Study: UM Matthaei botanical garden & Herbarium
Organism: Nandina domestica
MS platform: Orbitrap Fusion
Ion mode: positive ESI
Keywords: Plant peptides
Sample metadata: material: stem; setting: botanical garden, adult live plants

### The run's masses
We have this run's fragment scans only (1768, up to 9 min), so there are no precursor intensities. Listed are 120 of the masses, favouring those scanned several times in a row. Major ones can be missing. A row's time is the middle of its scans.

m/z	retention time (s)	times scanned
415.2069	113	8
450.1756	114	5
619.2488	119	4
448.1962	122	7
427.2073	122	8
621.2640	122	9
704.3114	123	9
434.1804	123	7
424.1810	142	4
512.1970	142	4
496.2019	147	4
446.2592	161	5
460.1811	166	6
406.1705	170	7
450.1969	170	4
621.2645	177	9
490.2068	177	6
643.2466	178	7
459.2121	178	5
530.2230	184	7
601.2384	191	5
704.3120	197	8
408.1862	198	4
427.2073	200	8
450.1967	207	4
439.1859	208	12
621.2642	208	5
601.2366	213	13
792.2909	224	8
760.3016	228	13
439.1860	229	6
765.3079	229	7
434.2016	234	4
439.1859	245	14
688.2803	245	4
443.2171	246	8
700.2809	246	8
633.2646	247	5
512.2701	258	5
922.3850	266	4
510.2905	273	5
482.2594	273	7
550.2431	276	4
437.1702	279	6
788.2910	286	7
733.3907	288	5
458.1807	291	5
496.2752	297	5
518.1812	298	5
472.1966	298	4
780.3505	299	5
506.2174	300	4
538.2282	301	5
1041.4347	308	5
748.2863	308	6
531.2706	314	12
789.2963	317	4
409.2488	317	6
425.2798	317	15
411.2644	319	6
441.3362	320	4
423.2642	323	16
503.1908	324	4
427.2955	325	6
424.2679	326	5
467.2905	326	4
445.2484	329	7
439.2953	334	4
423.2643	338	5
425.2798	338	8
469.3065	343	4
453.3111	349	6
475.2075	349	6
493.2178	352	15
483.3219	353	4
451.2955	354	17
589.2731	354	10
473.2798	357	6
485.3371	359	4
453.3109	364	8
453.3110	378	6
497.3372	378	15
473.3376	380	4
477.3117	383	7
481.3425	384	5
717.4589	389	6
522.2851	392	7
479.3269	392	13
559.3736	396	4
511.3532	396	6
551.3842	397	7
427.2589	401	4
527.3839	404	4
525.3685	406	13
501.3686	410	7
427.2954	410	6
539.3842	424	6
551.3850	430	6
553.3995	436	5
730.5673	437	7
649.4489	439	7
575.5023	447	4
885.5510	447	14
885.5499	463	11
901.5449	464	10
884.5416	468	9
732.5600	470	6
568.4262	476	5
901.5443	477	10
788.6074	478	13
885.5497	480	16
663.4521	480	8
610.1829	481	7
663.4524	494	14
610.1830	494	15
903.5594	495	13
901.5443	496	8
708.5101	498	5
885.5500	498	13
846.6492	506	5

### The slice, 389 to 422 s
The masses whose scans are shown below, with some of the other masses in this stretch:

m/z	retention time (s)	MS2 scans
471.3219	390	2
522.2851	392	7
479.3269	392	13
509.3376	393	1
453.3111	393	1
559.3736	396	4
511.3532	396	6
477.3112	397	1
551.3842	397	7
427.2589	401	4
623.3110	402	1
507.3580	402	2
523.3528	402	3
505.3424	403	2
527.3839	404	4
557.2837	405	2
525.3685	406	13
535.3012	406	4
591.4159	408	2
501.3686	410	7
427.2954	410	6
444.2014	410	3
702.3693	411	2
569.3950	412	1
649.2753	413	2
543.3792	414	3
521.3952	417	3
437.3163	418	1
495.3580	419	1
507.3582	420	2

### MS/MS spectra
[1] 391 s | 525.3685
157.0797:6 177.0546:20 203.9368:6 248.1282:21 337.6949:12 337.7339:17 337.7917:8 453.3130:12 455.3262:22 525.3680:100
Best ion formula, uncertain: C32H49N2O4+. A better scan would help confirm this.

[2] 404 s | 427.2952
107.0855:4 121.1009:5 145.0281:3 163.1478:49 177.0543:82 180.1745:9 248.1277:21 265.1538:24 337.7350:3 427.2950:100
Likely formula C26H38N2O3 ([M+H]+, ion C26H39N2O3+). Confidence 0.97. Likely class: Cinnamic acids and derivatives.
Assigned peaks:
- 107.0855 C8H11+
- 121.1009 C9H13+
- 145.0281 C9H5O2+
- 163.1478 C12H19+
- 180.1745 C12H22N+
- 248.1277 C14H18NO3+
- 265.1538 C14H21N2O3+
- 427.2950 precursor
Possible structures for C26H38N2O3 [M+H]+ (probability):
- COc1cc(C=CC(=O)NCCCCNC23CC4CC(C)(CC(C)(C4)C2)C3)ccc1O: 0.61
- other: 0.39

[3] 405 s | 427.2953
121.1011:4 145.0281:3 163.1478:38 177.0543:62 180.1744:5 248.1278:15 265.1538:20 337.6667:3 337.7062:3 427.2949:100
Likely formula C26H38N2O3 ([M+H]+, ion C26H39N2O3+). Confidence 0.97. Likely class: Cinnamic acids and derivatives.
Assigned peaks:
- 121.1011 C9H13+
- 145.0281 C9H5O2+
- 163.1478 C12H19+
- 180.1744 C12H22N+
- 248.1278 C14H18NO3+
- 265.1538 C14H21N2O3+
- 427.2949 precursor
Possible structures for C26H38N2O3 [M+H]+ (probability):
- COc1cc(C=CC(=O)NCCCCNC23CC4CC(C)(CC(C)(C4)C2)C3)ccc1O: 0.61
- other: 0.39

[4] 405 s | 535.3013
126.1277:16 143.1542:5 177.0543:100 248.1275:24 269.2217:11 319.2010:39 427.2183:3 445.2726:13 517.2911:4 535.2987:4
Likely formula C28H42N2O8 ([M+H]+, ion C28H43N2O8+). Confidence 0.74.
Assigned peaks:
- 126.1277 C8H16N+
- 143.1542 C8H19N2+
- 248.1275 C14H18NO3+
- 269.2217 C15H29N2O2+
- 319.2010 C18H27N2O3+
- 517.2911 C28H41N2O7+
- 535.2987 precursor

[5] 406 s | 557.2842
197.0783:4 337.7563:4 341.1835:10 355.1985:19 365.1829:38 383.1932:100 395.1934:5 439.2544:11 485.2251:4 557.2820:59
Comes out with scan 4, and the two masses fit one molecule, C28H42N2O8, as [M+H]+ there and [M+Na]+ here. The ion is then C28H42N2NaO8+.
Assigned peaks:
- 341.1835 C18H26N2NaO3+
- 355.1985 C19H28N2NaO3+
- 365.1829 C20H26N2NaO3+
- 383.1932 C20H28N2NaO4+
- 395.1934 C21H28N2NaO4+
- 485.2251 C24H34N2NaO7+
- 557.2820 precursor

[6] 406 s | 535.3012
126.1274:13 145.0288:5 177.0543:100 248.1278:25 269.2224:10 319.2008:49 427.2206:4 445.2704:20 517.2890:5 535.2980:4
Likely formula C28H42N2O8 ([M+H]+, ion C28H43N2O8+). Confidence 0.74.
Assigned peaks:
- 126.1274 C8H16N+
- 145.0288 C9H5O2+
- 248.1278 C14H18NO3+
- 269.2224 C15H29N2O2+
- 319.2008 C18H27N2O3+
- 445.2704 C25H37N2O5+
- 517.2890 C28H41N2O7+
- 535.2980 precursor

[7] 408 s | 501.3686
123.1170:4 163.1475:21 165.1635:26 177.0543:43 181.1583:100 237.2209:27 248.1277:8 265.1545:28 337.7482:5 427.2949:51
Tentative formulas, best first: C30H49N2O4+ 0.77. Assuming C30H49N2O4+: assigned ions: 427.2949 C26H39N2O3+, 265.1545 C14H21N2O3+, 248.1277 C14H18NO3+, 237.2209 C16H29O+, 181.1583 C12H21O+, 165.1635 C12H21+, 163.1475 C12H19+.

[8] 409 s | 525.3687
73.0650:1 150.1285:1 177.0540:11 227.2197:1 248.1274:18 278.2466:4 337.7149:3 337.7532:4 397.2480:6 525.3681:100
Best ion formula, uncertain: C32H49N2O4+. Confidence 0.80.
Assigned peaks:
- 73.0650 C4H9O+
- 150.1285 C10H16N+
- 248.1274 C14H18NO3+
- 278.2466 C18H32NO+
- 397.2480 C24H33N2O3+
- 525.3681 precursor
Possible structures for C32H48N2O4 [M+H]+ (probability):
- CCC=CCC=CCC=CCCCCCCCC(=O)NCCCCNC(=O)C=Cc1ccc(O)c(OC)c1: 0.13
- other: 0.87

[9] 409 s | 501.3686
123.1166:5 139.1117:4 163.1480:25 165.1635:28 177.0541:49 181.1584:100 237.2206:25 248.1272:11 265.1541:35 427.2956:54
Tentative formulas, best first: C30H49N2O4+ 0.87. Assuming C30H49N2O4+: fragment formulas: 427.2956 C26H39N2O3+, 265.1541 C14H21N2O3+, 248.1272 C14H18NO3+, 237.2206 C16H29O+, 181.1584 C12H21O+, 165.1635 C12H21+, 163.1480 C12H19+, 123.1166 C9H15+.

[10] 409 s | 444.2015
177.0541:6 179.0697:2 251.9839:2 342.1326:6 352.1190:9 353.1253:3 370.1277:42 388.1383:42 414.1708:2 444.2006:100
Level 4: C24H30NO7+.
Assigned peaks:
- 179.0697 C10H11O3+
- 342.1326 C19H20NO5+
- 370.1277 C20H20NO6+
- 388.1383 C20H22NO7+
- 444.2006 precursor

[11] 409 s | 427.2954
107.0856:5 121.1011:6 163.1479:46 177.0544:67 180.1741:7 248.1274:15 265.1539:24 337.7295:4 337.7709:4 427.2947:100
Likely formula C26H38N2O3 ([M+H]+, ion C26H39N2O3+). Confidence 0.97. Likely class: Cinnamic acids and derivatives.
Assigned peaks:
- 107.0856 C8H11+
- 121.1011 C9H13+
- 163.1479 C12H19+
- 180.1741 C12H22N+
- 248.1274 C14H18NO3+
- 265.1539 C14H21N2O3+
- 427.2947 precursor
Possible structures for C26H38N2O3 [M+H]+ (probability):
- COc1cc(C=CC(=O)NCCCCNC23CC4CC(C)(CC(C)(C4)C2)C3)ccc1O: 0.61
- other: 0.39

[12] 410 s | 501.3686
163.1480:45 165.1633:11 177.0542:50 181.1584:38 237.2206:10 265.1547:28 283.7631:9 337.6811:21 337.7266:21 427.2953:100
Tentative formulas, best first: C30H49N2O4+ 0.47. Small ions: 165.1633 C12H21+, 163.1480 C12H19+.

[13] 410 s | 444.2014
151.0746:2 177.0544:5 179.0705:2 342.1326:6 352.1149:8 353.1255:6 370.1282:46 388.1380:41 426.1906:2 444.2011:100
Level 4: C24H29NO7 | [M+H]+.
Assigned peaks:
- 151.0746 C9H11O2+
- 179.0705 C10H11O3+
- 342.1326 C19H20NO5+
- 353.1255 C20H19NO5+•
- 370.1282 C20H20NO6+
- 388.1380 C20H22NO7+
- 426.1906 C24H28NO6+
- 444.2011 precursor

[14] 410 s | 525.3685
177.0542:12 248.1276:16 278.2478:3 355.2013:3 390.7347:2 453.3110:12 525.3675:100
Likely formula C32H48N2O4 ([M+H]+, ion C32H49N2O4+). Confidence 0.84. Likely class: Phenols.
Assigned peaks:
- 248.1276 C14H18NO3+
- 278.2478 C18H32NO+
- 355.2013 C21H27N2O3+
- 453.3110 C28H41N2O3+
- 525.3675 precursor
Possible structures for C32H48N2O4 [M+H]+ (probability):
- CCC=CCC=CCC=CCCCCCCCC(=O)NCCCCNC(=O)C=Cc1ccc(O)c(OC)c1: 0.46
- other: 0.54

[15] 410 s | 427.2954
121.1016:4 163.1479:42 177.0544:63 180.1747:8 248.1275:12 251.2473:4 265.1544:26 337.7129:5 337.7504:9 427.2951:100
Likely formula C26H38N2O3 ([M+H]+, ion C26H39N2O3+). Confidence 0.97. Likely class: Cinnamic acids and derivatives.
Assigned peaks:
- 121.1016 C9H13+
- 163.1479 C12H19+
- 180.1747 C12H22N+
- 248.1275 C14H18NO3+
- 251.2473 C16H31N2+
- 265.1544 C14H21N2O3+
- 427.2951 precursor
Possible structures for C26H38N2O3 [M+H]+ (probability):
- COc1cc(C=CC(=O)NCCCCNC23CC4CC(C)(CC(C)(C4)C2)C3)ccc1O: 0.61
- other: 0.39

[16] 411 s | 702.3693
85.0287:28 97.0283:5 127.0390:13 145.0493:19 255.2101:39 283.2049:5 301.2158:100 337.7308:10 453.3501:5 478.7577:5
Best ion formula, uncertain: C34H56NO14+. Confidence 0.57. Likely class: Prenol lipids.
Assigned peaks:
- 85.0287 C4H5O2+
- 97.0283 C5H5O2+
- 127.0390 C6H7O3+
- 145.0493 C6H9O4+
- 255.2101 C19H27+
- 283.2049 C20H27O+
- 301.2158 C20H29O2+

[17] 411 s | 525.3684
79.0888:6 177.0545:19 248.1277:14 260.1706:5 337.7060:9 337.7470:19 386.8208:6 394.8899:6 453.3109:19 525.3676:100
Best ion formula, uncertain: C32H49N2O4+. A better scan would help confirm this.

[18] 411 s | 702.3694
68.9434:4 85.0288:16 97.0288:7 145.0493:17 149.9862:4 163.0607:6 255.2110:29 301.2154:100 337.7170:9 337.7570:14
Best ion formula, uncertain: C34H56NO14+. Confidence 0.57. Likely class: Prenol lipids.
Assigned peaks:
- 85.0288 C4H5O2+
- 97.0288 C5H5O2+
- 145.0493 C6H9O4+
- 163.0607 C6H11O5+
- 255.2110 C19H27+
- 301.2154 C20H29O2+

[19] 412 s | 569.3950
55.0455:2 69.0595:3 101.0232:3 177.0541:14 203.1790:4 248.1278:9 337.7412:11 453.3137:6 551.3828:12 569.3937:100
Best ion formula, uncertain: C34H53N2O5+. Confidence 0.52.
Assigned peaks:
- 101.0232 C4H5O3+
- 203.1790 C15H23+
- 248.1278 C14H18NO3+
- 453.3137 C33H41O+
- 551.3828 C34H51N2O4+
- 569.3937 precursor

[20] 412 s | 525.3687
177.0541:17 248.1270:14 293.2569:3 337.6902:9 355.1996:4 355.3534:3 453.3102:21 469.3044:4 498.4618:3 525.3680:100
Likely formula C32H48N2O4 ([M+H]+, ion C32H49N2O4+). Confidence 0.82.
Assigned peaks:
- 248.1270 C14H18NO3+
- 453.3102 C28H41N2O3+
- 469.3044 C28H41N2O4+
- 525.3680 precursor
Possible structures for C32H48N2O4 [M+H]+ (probability):
- CCC=CCC=CCC=CCCCCCCCC(=O)NCCCCNC(=O)C=Cc1ccc(O)c(OC)c1: 0.46
- other: 0.54

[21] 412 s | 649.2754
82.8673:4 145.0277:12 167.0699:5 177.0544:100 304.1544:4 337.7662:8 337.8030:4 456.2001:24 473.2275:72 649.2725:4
Tentative formulas, best first: C35H41N2O10+ 0.30.

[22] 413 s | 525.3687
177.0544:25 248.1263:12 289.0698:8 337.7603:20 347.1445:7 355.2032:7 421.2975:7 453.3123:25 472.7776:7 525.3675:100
Best ion formula, uncertain: C32H49N2O4+.

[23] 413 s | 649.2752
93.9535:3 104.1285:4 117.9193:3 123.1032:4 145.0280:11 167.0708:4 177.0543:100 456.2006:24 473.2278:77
Tentative formulas, best first: C35H41N2O10+ 0.29.

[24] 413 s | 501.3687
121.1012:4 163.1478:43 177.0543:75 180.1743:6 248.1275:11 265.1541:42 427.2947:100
Best ion formula, uncertain: C30H49N2O4+. Another ion of the same compound would help confirm this. Confidence 0.57.
Assigned peaks:
- 163.1478 C12H19+
- 180.1743 C12H22N+
- 248.1275 C14H18NO3+
- 265.1541 C14H21N2O3+
- 427.2947 C26H39N2O3+

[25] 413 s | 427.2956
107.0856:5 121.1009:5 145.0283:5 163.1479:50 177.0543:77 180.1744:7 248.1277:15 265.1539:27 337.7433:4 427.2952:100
Likely formula C26H38N2O3 ([M+H]+, ion C26H39N2O3+). Confidence 0.97.
Assigned peaks:
- 107.0856 C8H11+
- 121.1009 C9H13+
- 145.0283 C9H5O2+
- 163.1479 C12H19+
- 180.1744 C12H22N+
- 248.1277 C14H18NO3+
- 265.1539 C14H21N2O3+
- 427.2952 precursor
Possible structures for C26H38N2O3 [M+H]+ (probability):
- COc1cc(C=CC(=O)NCCCCNC23CC4CC(C)(CC(C)(C4)C2)C3)ccc1O: 0.61
- other: 0.39

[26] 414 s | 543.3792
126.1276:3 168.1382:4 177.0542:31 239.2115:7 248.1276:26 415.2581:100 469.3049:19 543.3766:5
Best ion formula, uncertain: C32H51N2O5+. Confidence 0.61.
Assigned peaks:
- 239.2115 C14H27N2O+
- 248.1276 C14H18NO3+
- 415.2581 C24H35N2O4+
- 469.3049 C28H41N2O4+
- 543.3766 precursor

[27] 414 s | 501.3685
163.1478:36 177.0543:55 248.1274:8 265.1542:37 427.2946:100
Best ion formula, uncertain: C30H49N2O4+. Another ion of the same compound would help confirm this. Confidence 0.58.
Assigned peaks:
- 163.1478 C12H19+
- 248.1274 C14H18NO3+
- 265.1542 C14H21N2O3+
- 427.2946 C26H39N2O3+

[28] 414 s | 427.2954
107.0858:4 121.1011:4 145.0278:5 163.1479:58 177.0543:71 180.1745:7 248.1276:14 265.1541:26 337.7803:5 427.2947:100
Likely formula C26H38N2O3 ([M+H]+, ion C26H39N2O3+). Confidence 0.97. Likely class: Cinnamic acids and derivatives.
Assigned peaks:
- 107.0858 C8H11+
- 121.1011 C9H13+
- 145.0278 C9H5O2+
- 163.1479 C12H19+
- 180.1745 C12H22N+
- 248.1276 C14H18NO3+
- 265.1541 C14H21N2O3+
- 427.2947 precursor
Possible structures for C26H38N2O3 [M+H]+ (probability):
- COc1cc(C=CC(=O)NCCCCNC23CC4CC(C)(CC(C)(C4)C2)C3)ccc1O: 0.61
- other: 0.39

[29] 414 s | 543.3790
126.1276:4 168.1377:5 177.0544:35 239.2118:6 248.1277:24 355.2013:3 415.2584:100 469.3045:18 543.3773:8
Best ion formula, uncertain: C32H51N2O5+. Confidence 0.61.
Assigned peaks:
- 168.1377 C10H18NO+
- 239.2118 C14H27N2O+
- 248.1277 C14H18NO3+
- 415.2584 C24H35N2O4+
- 469.3045 C28H41N2O4+
- 543.3773 precursor

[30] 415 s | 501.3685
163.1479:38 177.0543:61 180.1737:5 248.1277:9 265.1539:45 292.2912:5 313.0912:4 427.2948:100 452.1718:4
Tentative formulas, best first: C30H49N2O4+ 0.82. Assuming C30H49N2O4+: fragments: 427.2948 C26H39N2O3+, 265.1539 C14H21N2O3+, 248.1277 C14H18NO3+, 180.1737 C12H22N+, 163.1479 C12H19+.

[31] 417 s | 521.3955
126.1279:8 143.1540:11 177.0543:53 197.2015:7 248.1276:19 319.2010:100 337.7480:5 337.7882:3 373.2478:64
Small ions: 143.1540 C8H19N2+, 126.1279 C8H16N+.

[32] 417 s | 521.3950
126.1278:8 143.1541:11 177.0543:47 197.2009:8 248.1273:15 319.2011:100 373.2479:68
Small ions: 143.1541 C8H19N2+, 126.1278 C8H16N+.

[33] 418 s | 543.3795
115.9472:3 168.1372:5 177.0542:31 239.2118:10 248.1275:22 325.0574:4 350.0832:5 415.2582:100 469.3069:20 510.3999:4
Best ion formula, uncertain: C32H51N2O5+. Confidence 0.61.
Assigned peaks:
- 168.1372 C10H18NO+
- 239.2118 C14H27N2O+
- 248.1275 C14H18NO3+
- 415.2582 C24H35N2O4+
- 469.3069 C28H41N2O4+

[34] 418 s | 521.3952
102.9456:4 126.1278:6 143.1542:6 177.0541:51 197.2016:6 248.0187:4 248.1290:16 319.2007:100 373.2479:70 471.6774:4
Small ions: 143.1542 C8H19N2+, 126.1278 C8H16N+.

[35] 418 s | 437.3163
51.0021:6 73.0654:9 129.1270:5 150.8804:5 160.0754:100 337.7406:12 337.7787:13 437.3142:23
Likely formula C28H40N2O2 ([M+H]+, ion C28H41N2O2+). Confidence 0.78. Likely class: Indoles and derivatives.
Assigned peaks:
- 73.0654 C4H9O+
- 129.1270 C8H17O+
- 160.0754 C10H10NO+
- 437.3142 precursor

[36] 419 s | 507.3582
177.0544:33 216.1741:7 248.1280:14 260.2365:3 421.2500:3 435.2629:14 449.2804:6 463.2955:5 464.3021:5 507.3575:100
Tentative formulas, best first: C32H47N2O3+ 0.67. Assuming C32H47N2O3+: assigned product ions: 463.2955 C29H39N2O3+, 449.2804 C28H37N2O3+, 435.2629 C27H35N2O3+, 260.2365 C18H30N+, 248.1280 C14H18NO3+, 216.1741 C15H22N+.

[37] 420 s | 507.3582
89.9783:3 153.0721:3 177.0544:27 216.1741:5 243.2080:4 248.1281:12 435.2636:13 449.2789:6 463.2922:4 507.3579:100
Tentative formulas, best first: C32H47N2O3+ 0.53. The first would be C32H46N2O3 as [M+H]+. Assuming C32H47N2O3+: peaks explained: 449.2789 C28H37N2O3+, 435.2636 C27H35N2O3+, 248.1281 C14H18NO3+, 216.1741 C15H22N+.

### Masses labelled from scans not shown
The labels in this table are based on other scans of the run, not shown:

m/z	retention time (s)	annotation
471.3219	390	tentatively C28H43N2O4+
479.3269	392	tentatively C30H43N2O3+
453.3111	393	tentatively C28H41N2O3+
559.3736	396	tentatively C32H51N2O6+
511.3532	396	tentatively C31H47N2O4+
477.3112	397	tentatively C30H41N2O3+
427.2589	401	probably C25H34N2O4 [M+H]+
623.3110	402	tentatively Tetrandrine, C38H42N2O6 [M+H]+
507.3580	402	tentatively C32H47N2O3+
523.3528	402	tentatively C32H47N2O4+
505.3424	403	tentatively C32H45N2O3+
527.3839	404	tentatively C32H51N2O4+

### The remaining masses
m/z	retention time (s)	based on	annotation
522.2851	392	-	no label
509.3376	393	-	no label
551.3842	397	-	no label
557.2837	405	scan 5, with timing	probably [M+Na]+ of the molecule that gives 535.3012 (C28H42N2O8)
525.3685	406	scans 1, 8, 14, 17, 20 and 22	probably C32H48N2O4 [M+H]+
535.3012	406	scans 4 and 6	probably C28H42N2O8 [M+H]+
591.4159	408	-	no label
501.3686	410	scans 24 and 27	tentatively C30H49N2O4+
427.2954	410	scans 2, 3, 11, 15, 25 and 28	probably C26H38N2O3 [M+H]+
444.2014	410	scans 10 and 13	probably C24H29NO7 [M+H]+
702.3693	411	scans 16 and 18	tentatively C34H56NO14+
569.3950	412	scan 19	tentatively C34H53N2O5+
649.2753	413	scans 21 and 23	no label
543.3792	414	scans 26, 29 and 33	tentatively C32H51N2O5+
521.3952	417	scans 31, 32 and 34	no label
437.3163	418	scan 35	probably C28H40N2O2 [M+H]+
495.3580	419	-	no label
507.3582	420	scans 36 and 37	no label

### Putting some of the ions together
- At 406 s, 2 masses probably come from one molecule, C28H42N2O8: 535.3012 [M+H]+ and 557.2837 [M+Na]+.